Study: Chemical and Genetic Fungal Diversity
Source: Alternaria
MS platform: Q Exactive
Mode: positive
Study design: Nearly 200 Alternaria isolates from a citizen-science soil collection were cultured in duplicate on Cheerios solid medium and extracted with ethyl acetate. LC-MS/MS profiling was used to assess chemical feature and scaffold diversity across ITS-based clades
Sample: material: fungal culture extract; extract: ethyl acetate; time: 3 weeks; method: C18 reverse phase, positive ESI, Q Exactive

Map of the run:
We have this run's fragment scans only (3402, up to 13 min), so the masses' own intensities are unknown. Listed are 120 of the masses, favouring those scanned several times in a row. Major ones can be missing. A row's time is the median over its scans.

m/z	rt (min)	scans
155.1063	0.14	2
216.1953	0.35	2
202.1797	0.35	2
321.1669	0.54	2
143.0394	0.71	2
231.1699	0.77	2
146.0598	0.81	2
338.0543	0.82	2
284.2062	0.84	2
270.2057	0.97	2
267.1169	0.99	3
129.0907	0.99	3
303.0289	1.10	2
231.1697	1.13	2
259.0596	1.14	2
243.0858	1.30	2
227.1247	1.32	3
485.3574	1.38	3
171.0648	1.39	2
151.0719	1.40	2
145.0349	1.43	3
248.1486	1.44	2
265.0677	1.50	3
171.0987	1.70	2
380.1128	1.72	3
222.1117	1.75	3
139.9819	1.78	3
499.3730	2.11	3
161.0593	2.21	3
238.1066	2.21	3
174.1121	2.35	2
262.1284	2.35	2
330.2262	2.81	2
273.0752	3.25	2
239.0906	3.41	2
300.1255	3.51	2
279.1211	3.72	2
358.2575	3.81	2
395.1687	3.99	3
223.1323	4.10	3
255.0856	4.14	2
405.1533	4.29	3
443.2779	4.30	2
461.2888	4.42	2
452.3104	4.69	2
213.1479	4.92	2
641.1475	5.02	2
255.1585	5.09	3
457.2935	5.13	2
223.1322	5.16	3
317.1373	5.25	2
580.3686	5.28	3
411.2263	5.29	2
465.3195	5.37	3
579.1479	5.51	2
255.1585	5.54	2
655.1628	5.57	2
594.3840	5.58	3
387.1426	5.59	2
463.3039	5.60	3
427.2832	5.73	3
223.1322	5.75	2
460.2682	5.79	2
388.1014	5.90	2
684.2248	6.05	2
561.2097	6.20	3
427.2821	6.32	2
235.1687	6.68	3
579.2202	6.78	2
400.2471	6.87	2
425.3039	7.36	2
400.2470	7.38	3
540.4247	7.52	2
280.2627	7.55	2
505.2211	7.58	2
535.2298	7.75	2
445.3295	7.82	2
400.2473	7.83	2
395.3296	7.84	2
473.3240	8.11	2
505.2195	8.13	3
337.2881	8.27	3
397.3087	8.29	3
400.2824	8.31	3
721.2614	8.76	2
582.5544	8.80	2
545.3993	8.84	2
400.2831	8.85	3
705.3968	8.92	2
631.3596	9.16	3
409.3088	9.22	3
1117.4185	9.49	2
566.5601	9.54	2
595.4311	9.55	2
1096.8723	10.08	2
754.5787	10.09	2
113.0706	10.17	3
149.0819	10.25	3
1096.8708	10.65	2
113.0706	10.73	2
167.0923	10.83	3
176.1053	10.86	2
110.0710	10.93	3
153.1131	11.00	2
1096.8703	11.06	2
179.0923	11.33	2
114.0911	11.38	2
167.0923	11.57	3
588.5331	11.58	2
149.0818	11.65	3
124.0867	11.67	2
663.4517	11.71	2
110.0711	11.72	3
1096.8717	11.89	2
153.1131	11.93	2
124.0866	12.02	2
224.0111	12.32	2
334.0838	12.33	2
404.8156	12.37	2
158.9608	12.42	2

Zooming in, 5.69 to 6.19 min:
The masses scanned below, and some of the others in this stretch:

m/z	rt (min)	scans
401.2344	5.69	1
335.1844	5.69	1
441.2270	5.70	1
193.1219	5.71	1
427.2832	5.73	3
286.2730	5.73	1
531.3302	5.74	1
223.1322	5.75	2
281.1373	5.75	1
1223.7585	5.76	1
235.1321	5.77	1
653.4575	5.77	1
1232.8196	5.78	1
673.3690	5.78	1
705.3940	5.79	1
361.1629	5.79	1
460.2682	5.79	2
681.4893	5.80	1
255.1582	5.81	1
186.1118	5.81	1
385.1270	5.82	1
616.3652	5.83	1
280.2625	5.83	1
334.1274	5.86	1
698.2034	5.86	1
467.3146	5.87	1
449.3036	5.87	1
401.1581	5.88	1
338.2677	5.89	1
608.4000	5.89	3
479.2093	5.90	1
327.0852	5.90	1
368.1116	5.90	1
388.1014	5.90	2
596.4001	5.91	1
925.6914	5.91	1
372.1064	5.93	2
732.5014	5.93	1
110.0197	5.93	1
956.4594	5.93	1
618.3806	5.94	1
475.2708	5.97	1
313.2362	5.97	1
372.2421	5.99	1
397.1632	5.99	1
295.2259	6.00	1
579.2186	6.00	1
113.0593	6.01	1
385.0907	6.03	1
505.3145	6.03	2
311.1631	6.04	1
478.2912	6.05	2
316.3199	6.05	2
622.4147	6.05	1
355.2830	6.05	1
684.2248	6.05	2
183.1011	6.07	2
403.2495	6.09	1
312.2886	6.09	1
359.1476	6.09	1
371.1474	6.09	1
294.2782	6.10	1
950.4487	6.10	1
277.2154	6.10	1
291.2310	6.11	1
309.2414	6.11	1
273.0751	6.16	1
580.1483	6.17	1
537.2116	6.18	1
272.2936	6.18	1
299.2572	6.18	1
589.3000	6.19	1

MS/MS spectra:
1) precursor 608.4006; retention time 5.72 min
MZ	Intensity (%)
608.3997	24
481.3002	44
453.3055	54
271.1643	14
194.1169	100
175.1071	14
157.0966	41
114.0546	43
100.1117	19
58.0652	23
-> Composition C31H54N5O7+; not identified further. Estimated probability 1.00. Likely class: Peptidomimetics.
Peak assignments:
58.0652 C3H8N+
100.1117 C6H14N+
114.0546 C5H8NO2+
157.0966 C7H13N2O2+
175.1071 C7H15N2O3+
194.1169 C11H16NO2+
271.1643 C13H23N2O4+
453.3055 C23H41N4O5+ loss of C8H13NO2
481.3002 C24H41N4O6+ loss of C7H13NO
608.3997 C31H54N5O7+ (precursor)

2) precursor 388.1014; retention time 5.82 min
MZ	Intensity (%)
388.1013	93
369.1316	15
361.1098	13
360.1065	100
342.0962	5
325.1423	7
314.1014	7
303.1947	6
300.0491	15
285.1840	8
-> Mass differences fit CO to 360.1065. Ranked ion formulas (unconfirmed): C19H18NO8+, score 0.73. If C19H18NO8+: fragments: 360.1065 C18H18NO7+, 342.0962 C18H16NO6+, 314.1014 C17H16NO5+, 300.0491 C15H10NO6+.

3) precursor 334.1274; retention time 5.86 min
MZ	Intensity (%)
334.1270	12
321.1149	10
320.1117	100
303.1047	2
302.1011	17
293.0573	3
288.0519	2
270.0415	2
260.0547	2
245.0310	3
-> Composition C17H20NO6+; not identified further. Estimated probability 0.97.
Peak assignments:
302.1011 C16H16NO5+ loss of CH4O
320.1117 C16H18NO6+ loss of CH2
334.1270 C17H20NO6+ (precursor)

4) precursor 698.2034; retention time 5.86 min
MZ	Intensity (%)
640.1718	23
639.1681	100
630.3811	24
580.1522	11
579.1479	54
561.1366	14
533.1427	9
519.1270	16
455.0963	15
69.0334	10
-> By mass alone: 69.0334 C4H5O+. Ranked ion formulas (unconfirmed): C32H37NNaO15+, score 0.29.

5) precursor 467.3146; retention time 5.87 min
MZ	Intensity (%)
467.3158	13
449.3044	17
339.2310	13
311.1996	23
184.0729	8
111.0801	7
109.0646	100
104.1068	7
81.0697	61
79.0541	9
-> Composition C30H43O4+; not identified further. Estimated probability 1.00.
Peak assignments:
79.0541 C6H7+
81.0697 C6H9+
109.0646 C7H9O+
111.0801 C7H11O+
311.1996 C21H27O2+ loss of C9H16O2
339.2310 C23H31O2+ loss of C7H12O2
449.3044 C30H41O3+ loss of H2O
467.3158 C30H43O4+ (precursor)

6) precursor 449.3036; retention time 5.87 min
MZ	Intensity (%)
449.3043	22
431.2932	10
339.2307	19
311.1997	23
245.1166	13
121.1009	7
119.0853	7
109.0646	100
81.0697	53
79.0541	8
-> Best ion formula, uncertain: C30H41O3+. Estimated probability 0.85.
Peak assignments:
79.0541 C6H7+
81.0697 C6H9+
109.0646 C7H9O+
119.0853 C9H11+
121.1009 C9H13+
245.1166 C15H17O3+
311.1997 C21H27O2+ loss of C9H14O
339.2307 C23H31O2+ loss of C7H10O
431.2932 C30H39O2+ loss of H2O
449.3043 C30H41O3+ (precursor)

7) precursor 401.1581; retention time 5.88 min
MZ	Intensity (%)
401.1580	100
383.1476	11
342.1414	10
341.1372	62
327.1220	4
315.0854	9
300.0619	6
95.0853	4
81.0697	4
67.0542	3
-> Likely formula C22H24O7 ([M+H]+, ion C22H25O7+). Estimated probability 0.84.
Peak assignments:
67.0542 C5H7+
81.0697 C6H9+
95.0853 C7H11+
315.0854 C17H15O6+ loss of C5H10O
327.1220 C19H19O5+ loss of C3H6O2
341.1372 C20H21O5+ loss of C2H4O2
383.1476 C22H23O6+ loss of H2O
401.1580 C22H25O7+ (precursor)

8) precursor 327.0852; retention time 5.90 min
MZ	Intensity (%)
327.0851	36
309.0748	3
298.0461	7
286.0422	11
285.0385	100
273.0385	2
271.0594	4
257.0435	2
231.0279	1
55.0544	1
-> Likely formula C18H14O6 ([M+H]+, ion C18H15O6+). Estimated probability 0.91.
Peak assignments:
285.0385 C15H9O6+ loss of C3H6
327.0851 C18H15O6+ (precursor)

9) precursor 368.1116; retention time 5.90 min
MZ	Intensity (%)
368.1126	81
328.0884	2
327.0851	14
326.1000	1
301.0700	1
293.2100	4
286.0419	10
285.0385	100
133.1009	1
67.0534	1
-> Composition C20H18NO6+; not identified further. This ion alone may not settle the call. Estimated probability 0.91.
Peak assignments:
285.0385 C15H9O6+ loss of C5H9N
327.0851 C18H15O6+ loss of C2H3N
368.1126 C20H18NO6+ (precursor)

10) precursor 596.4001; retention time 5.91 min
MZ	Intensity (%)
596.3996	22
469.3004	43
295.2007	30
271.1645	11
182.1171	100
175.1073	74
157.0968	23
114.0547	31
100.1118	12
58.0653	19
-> Likely formula C30H53N5O7 ([M+H]+, ion C30H54N5O7+). Estimated probability 0.99. Likely class: Peptidomimetics.
Peak assignments:
58.0653 C3H8N+
100.1118 C6H14N+
114.0547 C5H8NO2+
157.0968 C7H13N2O2+
175.1073 C7H15N2O3+
182.1171 C10H16NO2+
271.1645 C13H23N2O4+
295.2007 C16H27N2O3+
469.3004 C23H41N4O6+ loss of C7H13NO
596.3996 C30H54N5O7+ (precursor)

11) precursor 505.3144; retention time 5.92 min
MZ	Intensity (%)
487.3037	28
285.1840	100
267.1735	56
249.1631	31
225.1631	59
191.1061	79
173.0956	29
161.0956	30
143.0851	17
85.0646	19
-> Likely formula C29H44O7 ([M+H]+, ion C29H45O7+). Estimated probability 0.90.
Peak assignments:
85.0646 C5H9O+
143.0851 C11H11+
161.0956 C11H13O+
173.0956 C12H13O+
191.1061 C12H15O2+
225.1631 C17H21+
249.1631 C19H21+
267.1735 C19H23O+
285.1840 C19H25O2+
487.3037 C29H43O6+ loss of H2O

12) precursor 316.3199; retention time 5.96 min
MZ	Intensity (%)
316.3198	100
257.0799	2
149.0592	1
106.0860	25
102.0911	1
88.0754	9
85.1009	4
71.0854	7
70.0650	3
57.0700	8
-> Composition C19H42NO2+; not identified further. Estimated probability 1.00.
Peak assignments:
57.0700 C4H9+
71.0854 C5H11+
85.1009 C6H13+
316.3198 C19H42NO2+ (precursor)

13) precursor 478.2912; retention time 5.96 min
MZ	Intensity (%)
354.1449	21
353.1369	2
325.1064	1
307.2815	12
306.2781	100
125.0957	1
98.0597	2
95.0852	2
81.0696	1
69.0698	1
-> [M+H]+ of C23H44NO7P; a weak lead is GP-NAE 18:2, CCCCCC=CCC=CCCCCCCCC(=O)NCCOP(=O)(O)OCC(O)CO or something close to it. Estimated probability 0.66. Likely class: Glycerophospholipids.
Peak assignments:
306.2781 C20H36NO+ loss of C3H9O6P

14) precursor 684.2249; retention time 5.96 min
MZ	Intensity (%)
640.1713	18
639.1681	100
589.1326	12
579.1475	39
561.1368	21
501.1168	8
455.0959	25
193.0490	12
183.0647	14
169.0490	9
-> Mass differences fit C2H7N to 639.1681.

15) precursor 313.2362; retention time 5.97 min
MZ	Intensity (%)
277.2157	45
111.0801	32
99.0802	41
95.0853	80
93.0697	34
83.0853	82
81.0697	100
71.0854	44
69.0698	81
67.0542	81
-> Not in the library, but it fragments like FA 18:2;O offset by +15.9949 = +O. So [M+H]+ of C18H32O4. Most simply an extra oxygen (hydroxylated or oxidized form), position undetermined. The scaffold is a hypothesis.
Peak assignments:
67.0542 C5H7+
69.0698 C5H9+
71.0854 C5H11+
81.0697 C6H9+
83.0853 C6H11+
93.0697 C7H9+
95.0853 C7H11+
99.0802 C6H11O+
111.0801 C7H11O+
277.2157 C18H29O2+ loss of 2 H2O

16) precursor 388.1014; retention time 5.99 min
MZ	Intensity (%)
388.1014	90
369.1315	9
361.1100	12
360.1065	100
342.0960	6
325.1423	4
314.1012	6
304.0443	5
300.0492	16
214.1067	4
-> Precursor ion composition C19H18NO8+; no structure assigned.
Peak assignments:
300.0492 C15H10NO6+ loss of C4H8O2
304.0443 C14H10NO7+ loss of C5H8O
314.1012 C17H16NO5+ loss of C2H2O3
342.0960 C18H16NO6+ loss of CH2O2
360.1065 C18H18NO7+ loss of CO
388.1014 C19H18NO8+ (precursor)

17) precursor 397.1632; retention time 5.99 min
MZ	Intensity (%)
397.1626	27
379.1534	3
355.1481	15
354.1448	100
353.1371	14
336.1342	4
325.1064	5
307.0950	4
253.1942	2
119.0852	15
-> Best ion formula, uncertain: C23H25O6+. Estimated probability 0.73.
Peak assignments:
119.0852 C9H11+
307.0950 C19H15O4+ loss of C4H10O2
325.1064 C19H17O5+ loss of C4H8O
353.1371 C21H21O5+ loss of C2H4O
354.1448 C21H22O5+•
397.1626 C23H25O6+ (precursor)

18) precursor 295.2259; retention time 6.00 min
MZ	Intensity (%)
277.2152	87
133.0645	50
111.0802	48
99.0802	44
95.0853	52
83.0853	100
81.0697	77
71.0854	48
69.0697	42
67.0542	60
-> Composition C18H31O3+; not identified further. Estimated probability 1.00.
Peak assignments:
67.0542 C5H7+
69.0697 C5H9+
71.0854 C5H11+
81.0697 C6H9+
83.0853 C6H11+
95.0853 C7H11+
99.0802 C6H11O+ loss of C12H20O2
111.0802 C7H11O+ loss of C11H20O2
133.0645 C9H9O+
277.2152 C18H29O2+ loss of H2O

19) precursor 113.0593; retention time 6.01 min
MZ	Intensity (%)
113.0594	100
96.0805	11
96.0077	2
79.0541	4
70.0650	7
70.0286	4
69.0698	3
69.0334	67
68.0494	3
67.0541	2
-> By mass alone: 79.0541 C6H7+, 70.0286 C3H4NO+, 69.0334 C4H5O+.

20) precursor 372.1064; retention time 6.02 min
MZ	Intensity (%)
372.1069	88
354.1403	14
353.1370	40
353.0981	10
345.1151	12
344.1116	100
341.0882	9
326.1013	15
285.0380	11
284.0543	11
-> Likely formula C19H17NO7 ([M+H]+, ion C19H18NO7+). Estimated probability 0.88.
Peak assignments:
284.0543 C15H10NO5+ loss of C4H8O2
285.0380 C15H9O6+ loss of C4H9NO
326.1013 C18H16NO5+ loss of CH2O2
344.1116 C18H18NO6+ loss of CO
372.1069 C19H18NO7+ (precursor)
Structure candidates for C19H17NO7 [M+H]+, most likely first:
CCCCc1cc2c(c(O)c1OC)C(=O)c1[nH]c(C(=O)O)cc(=O)c1C2=O (in silico) 0.11
other 0.89

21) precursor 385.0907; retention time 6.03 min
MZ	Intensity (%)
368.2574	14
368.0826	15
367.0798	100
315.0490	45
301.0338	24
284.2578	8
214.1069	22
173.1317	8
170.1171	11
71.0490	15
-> Composition C20H17O8+; not identified further. Estimated probability 0.98.
Peak assignments:
71.0490 C4H7O+
301.0338 C15H9O7+ loss of C5H8O
315.0490 C16H11O7+ loss of C4H6O
367.0798 C20H15O7+ loss of H2O

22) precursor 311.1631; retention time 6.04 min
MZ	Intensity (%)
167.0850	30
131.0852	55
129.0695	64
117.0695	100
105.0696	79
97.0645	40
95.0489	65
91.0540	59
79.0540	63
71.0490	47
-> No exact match. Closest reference: Drospirenone, CC12CCC(=O)C=C1C1CC1C1C2CCC2(C)C1C1CC1C21CCC(=O)O1 ([M+H]+ 367.2268), shifted by -56.0626 (-C4H8). Likely C20H22O3, observed as [M+H]+. The formula is firmer than the structure.
Peak assignments:
79.0540 C6H7+
91.0540 C7H7+
95.0489 C6H7O+
97.0645 C6H9O+
105.0696 C8H9+
117.0695 C9H9+ loss of C11H14O3
129.0695 C10H9+ loss of C10H14O3
131.0852 C10H11+ loss of C10H12O3
167.0850 C13H11+ loss of C7H12O3

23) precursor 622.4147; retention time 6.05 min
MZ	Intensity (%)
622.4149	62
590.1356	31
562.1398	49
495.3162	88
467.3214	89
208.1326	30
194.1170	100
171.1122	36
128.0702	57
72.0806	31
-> Likely formula C32H55N5O7 ([M+H]+, ion C32H56N5O7+). Estimated probability 0.96. Likely class: Peptidomimetics.
Peak assignments:
72.0806 C4H10N+
128.0702 C6H10NO2+
171.1122 C8H15N2O2+
194.1170 C11H16NO2+
208.1326 C12H18NO2+
467.3214 C24H43N4O5+ loss of C8H13NO2
495.3162 C25H43N4O6+ loss of C7H13NO
622.4149 C32H56N5O7+ (precursor)

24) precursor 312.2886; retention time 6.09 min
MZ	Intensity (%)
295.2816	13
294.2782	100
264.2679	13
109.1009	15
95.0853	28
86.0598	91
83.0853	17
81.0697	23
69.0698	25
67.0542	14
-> Composition C19H38NO2+; not identified further. Estimated probability 1.00.
Peak assignments:
67.0542 C5H7+
69.0698 C5H9+
81.0697 C6H9+
83.0853 C6H11+
86.0598 C4H8NO+
95.0853 C7H11+
109.1009 C8H13+
264.2679 C18H34N+ loss of CH4O2
294.2782 C19H36NO+ loss of H2O

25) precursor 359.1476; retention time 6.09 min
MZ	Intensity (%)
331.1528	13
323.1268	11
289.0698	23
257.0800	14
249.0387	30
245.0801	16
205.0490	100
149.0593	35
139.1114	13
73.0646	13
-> Likely formula C20H22O6 ([M+H]+, ion C20H23O6+). Estimated probability 0.84.
Peak assignments:
73.0646 C4H9O+
139.1114 C9H15O+
149.0593 C9H9O2+
205.0490 C11H9O4+ loss of C9H14O2
245.0801 C14H13O4+ loss of C6H10O2
249.0387 C12H9O6+ loss of C8H14
257.0800 C15H13O4+ loss of C5H10O2
289.0698 C15H13O6+ loss of C5H10
323.1268 C20H19O4+ loss of 2 H2O
331.1528 C19H23O5+ loss of CO

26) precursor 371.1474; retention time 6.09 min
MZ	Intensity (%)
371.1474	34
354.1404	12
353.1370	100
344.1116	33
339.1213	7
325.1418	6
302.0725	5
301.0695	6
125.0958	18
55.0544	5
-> Likely formula C21H22O6 ([M+H]+, ion C21H23O6+). Estimated probability 0.72.
Peak assignments:
55.0544 C4H7+
125.0958 C8H13O+
301.0695 C16H13O6+ loss of C5H10
325.1418 C20H21O4+ loss of CH2O2
339.1213 C20H19O5+ loss of CH4O
353.1370 C21H21O5+ loss of H2O
371.1474 C21H23O6+ (precursor)

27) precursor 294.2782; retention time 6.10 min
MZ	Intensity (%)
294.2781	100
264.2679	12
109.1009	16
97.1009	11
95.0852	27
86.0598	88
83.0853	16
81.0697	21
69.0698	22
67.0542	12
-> Composition C19H36NO+; not identified further. Estimated probability 0.99.
Peak assignments:
67.0542 C5H7+
69.0698 C5H9+
81.0697 C6H9+
83.0853 C6H11+
86.0598 C4H8NO+
95.0852 C7H11+ loss of C12H25NO
97.1009 C7H13+ loss of C12H23NO
109.1009 C8H13+ loss of C11H23NO
264.2679 C18H34N+ loss of CH2O
294.2781 C19H36NO+ (precursor)

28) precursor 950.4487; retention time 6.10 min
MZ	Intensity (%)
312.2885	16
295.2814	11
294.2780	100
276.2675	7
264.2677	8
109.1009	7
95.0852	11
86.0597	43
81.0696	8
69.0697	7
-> By mass alone: 109.1009 C8H13+, 95.0852 C7H11+, 86.0597 C4H8NO+, 81.0696 C6H9+, 69.0697 C5H9+.

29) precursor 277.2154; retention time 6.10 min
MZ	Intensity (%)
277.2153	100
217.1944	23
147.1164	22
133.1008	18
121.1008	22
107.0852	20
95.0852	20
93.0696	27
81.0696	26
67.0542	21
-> Composition C18H29O2+; not identified further. Estimated probability 1.00. Likely class: Fatty Acyls.
Peak assignments:
67.0542 C5H7+
81.0696 C6H9+ loss of C12H20O2
93.0696 C7H9+ loss of C11H20O2
95.0852 C7H11+ loss of C11H18O2
107.0852 C8H11+ loss of C10H18O2
121.1008 C9H13+ loss of C9H16O2
133.1008 C10H13+ loss of C8H16O2
147.1164 C11H15+ loss of C7H14O2
217.1944 C16H25+ loss of C2H4O2
277.2153 C18H29O2+ (precursor)

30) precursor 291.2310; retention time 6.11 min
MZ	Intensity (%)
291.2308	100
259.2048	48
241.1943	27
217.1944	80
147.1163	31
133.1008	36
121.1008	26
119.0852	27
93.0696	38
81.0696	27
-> Composition C19H31O2+; not identified further. Estimated probability 1.00.
Peak assignments:
81.0696 C6H9+
93.0696 C7H9+ loss of C12H22O2
119.0852 C9H11+ loss of C10H20O2
121.1008 C9H13+ loss of C10H18O2
133.1008 C10H13+ loss of C9H18O2
147.1163 C11H15+ loss of C8H16O2
217.1944 C16H25+ loss of C3H6O2
241.1943 C18H25+
259.2048 C18H27O+ loss of CH4O
291.2308 C19H31O2+ (precursor)

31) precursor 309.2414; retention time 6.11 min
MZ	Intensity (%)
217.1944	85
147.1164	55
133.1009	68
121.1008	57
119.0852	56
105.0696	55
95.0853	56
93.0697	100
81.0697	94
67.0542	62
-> Composition C19H33O3+; not identified further. Estimated probability 1.00.
Peak assignments:
67.0542 C5H7+
81.0697 C6H9+
93.0697 C7H9+
95.0853 C7H11+
105.0696 C8H9+
119.0852 C9H11+ loss of C10H22O3
121.1008 C9H13+ loss of C10H20O3
133.1009 C10H13+ loss of C9H20O3
147.1164 C11H15+ loss of C8H18O3
217.1944 C16H25+ loss of C3H8O3

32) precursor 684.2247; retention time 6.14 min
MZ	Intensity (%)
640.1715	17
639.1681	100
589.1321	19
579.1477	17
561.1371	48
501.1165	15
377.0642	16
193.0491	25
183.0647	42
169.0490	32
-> Best ion formula, uncertain: C34H38NO14+. This ion alone may not settle the call. Estimated probability 0.50.
Peak assignments:
169.0490 C8H9O4+
183.0647 C9H11O4+
193.0491 C10H9O4+
377.0642 C21H13O7+
579.1477 C30H27O12+ loss of C4H11NO2
589.1321 C31H25O12+
639.1681 C32H31O14+ loss of C2H7N

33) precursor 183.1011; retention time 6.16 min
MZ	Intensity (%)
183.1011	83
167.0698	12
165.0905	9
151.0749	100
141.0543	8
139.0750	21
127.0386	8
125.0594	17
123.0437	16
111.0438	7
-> Composition C10H15O3+; not identified further. Estimated probability 1.00.
Peak assignments:
111.0438 C6H7O2+ loss of C4H8O
123.0437 C7H7O2+ loss of C3H8O
125.0594 C7H9O2+ loss of C3H6O
127.0386 C6H7O3+ loss of C4H8
139.0750 C8H11O2+ loss of C2H4O
141.0543 C7H9O3+ loss of C3H6
151.0749 C9H11O2+ loss of CH4O
165.0905 C10H13O2+ loss of H2O
167.0698 C9H11O3+ loss of CH4
183.1011 C10H15O3+ (precursor)

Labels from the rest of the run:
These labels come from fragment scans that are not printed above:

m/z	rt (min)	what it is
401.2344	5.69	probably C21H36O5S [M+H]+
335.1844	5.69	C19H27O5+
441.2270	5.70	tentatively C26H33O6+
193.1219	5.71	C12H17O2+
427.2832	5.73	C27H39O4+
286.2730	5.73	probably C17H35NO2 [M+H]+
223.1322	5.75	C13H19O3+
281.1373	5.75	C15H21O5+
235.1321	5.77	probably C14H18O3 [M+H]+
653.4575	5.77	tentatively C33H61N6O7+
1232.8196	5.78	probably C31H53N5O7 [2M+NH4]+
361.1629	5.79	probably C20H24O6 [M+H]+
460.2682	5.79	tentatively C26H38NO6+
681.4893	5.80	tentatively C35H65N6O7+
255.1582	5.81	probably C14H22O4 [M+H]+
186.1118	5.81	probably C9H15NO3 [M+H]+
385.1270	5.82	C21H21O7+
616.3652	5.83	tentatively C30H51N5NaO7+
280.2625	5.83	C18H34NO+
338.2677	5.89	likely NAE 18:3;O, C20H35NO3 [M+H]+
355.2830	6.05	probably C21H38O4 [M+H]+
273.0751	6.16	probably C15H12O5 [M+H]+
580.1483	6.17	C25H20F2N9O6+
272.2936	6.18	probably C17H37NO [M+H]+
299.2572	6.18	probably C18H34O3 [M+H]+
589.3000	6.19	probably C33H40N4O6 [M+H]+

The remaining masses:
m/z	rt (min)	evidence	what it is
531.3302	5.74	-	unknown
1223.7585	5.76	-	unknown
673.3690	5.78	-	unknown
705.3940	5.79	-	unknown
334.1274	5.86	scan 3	C17H20NO6+
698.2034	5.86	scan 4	unknown
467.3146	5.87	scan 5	C30H43O4+
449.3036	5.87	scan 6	tentatively C30H41O3+
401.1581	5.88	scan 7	probably C22H24O7 [M+H]+
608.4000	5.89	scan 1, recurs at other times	C31H54N5O7+ (perhaps background, or a peak's tail)
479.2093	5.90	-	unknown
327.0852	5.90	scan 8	probably C18H14O6 [M+H]+
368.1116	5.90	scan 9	probably C20H18NO6+
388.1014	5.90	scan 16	C19H18NO8+
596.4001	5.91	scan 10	probably C30H53N5O7 [M+H]+
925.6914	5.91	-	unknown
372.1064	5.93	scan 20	probably C19H17NO7 [M+H]+
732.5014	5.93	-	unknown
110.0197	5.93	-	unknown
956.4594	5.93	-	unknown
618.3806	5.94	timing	probably [M+Na]+ of the molecule that gives 596.4001 (C30H53N5O7)
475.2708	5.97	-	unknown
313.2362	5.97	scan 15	probably C18H32O4 [M+H]+
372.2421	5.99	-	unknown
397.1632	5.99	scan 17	tentatively C23H25O6+
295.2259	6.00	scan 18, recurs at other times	C18H31O3+ (perhaps background, or a peak's tail)
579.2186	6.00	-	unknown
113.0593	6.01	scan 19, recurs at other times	unknown (perhaps background, or a peak's tail)
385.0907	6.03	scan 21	C20H17O8+
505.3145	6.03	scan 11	probably C29H44O7 [M+H]+
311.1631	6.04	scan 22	probably C20H22O3 [M+H]+
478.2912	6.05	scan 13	tentatively GP-NAE 18:2 or an isomer, C23H44NO7P [M+H]+
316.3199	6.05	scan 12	C19H42NO2+
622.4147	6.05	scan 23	probably C32H55N5O7 [M+H]+
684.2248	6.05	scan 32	tentatively C34H38NO14+
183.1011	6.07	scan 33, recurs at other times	C10H15O3+ (perhaps background, or a peak's tail)
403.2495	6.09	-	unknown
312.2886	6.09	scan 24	C19H38NO2+
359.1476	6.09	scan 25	probably C20H22O6 [M+H]+
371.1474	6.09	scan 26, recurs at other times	probably C21H22O6 [M+H]+ (perhaps background, or a peak's tail)
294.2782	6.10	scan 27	C19H36NO+
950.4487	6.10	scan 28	unknown
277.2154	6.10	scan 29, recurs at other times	C18H29O2+ (perhaps background, or a peak's tail)
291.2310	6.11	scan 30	C19H31O2+
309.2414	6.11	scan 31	C19H33O3+
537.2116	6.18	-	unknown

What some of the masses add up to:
- At 5.91 min, 2 masses probably come from one molecule, C30H53N5O7: 596.4001 [M+H]+ and 618.3806 [M+Na]+.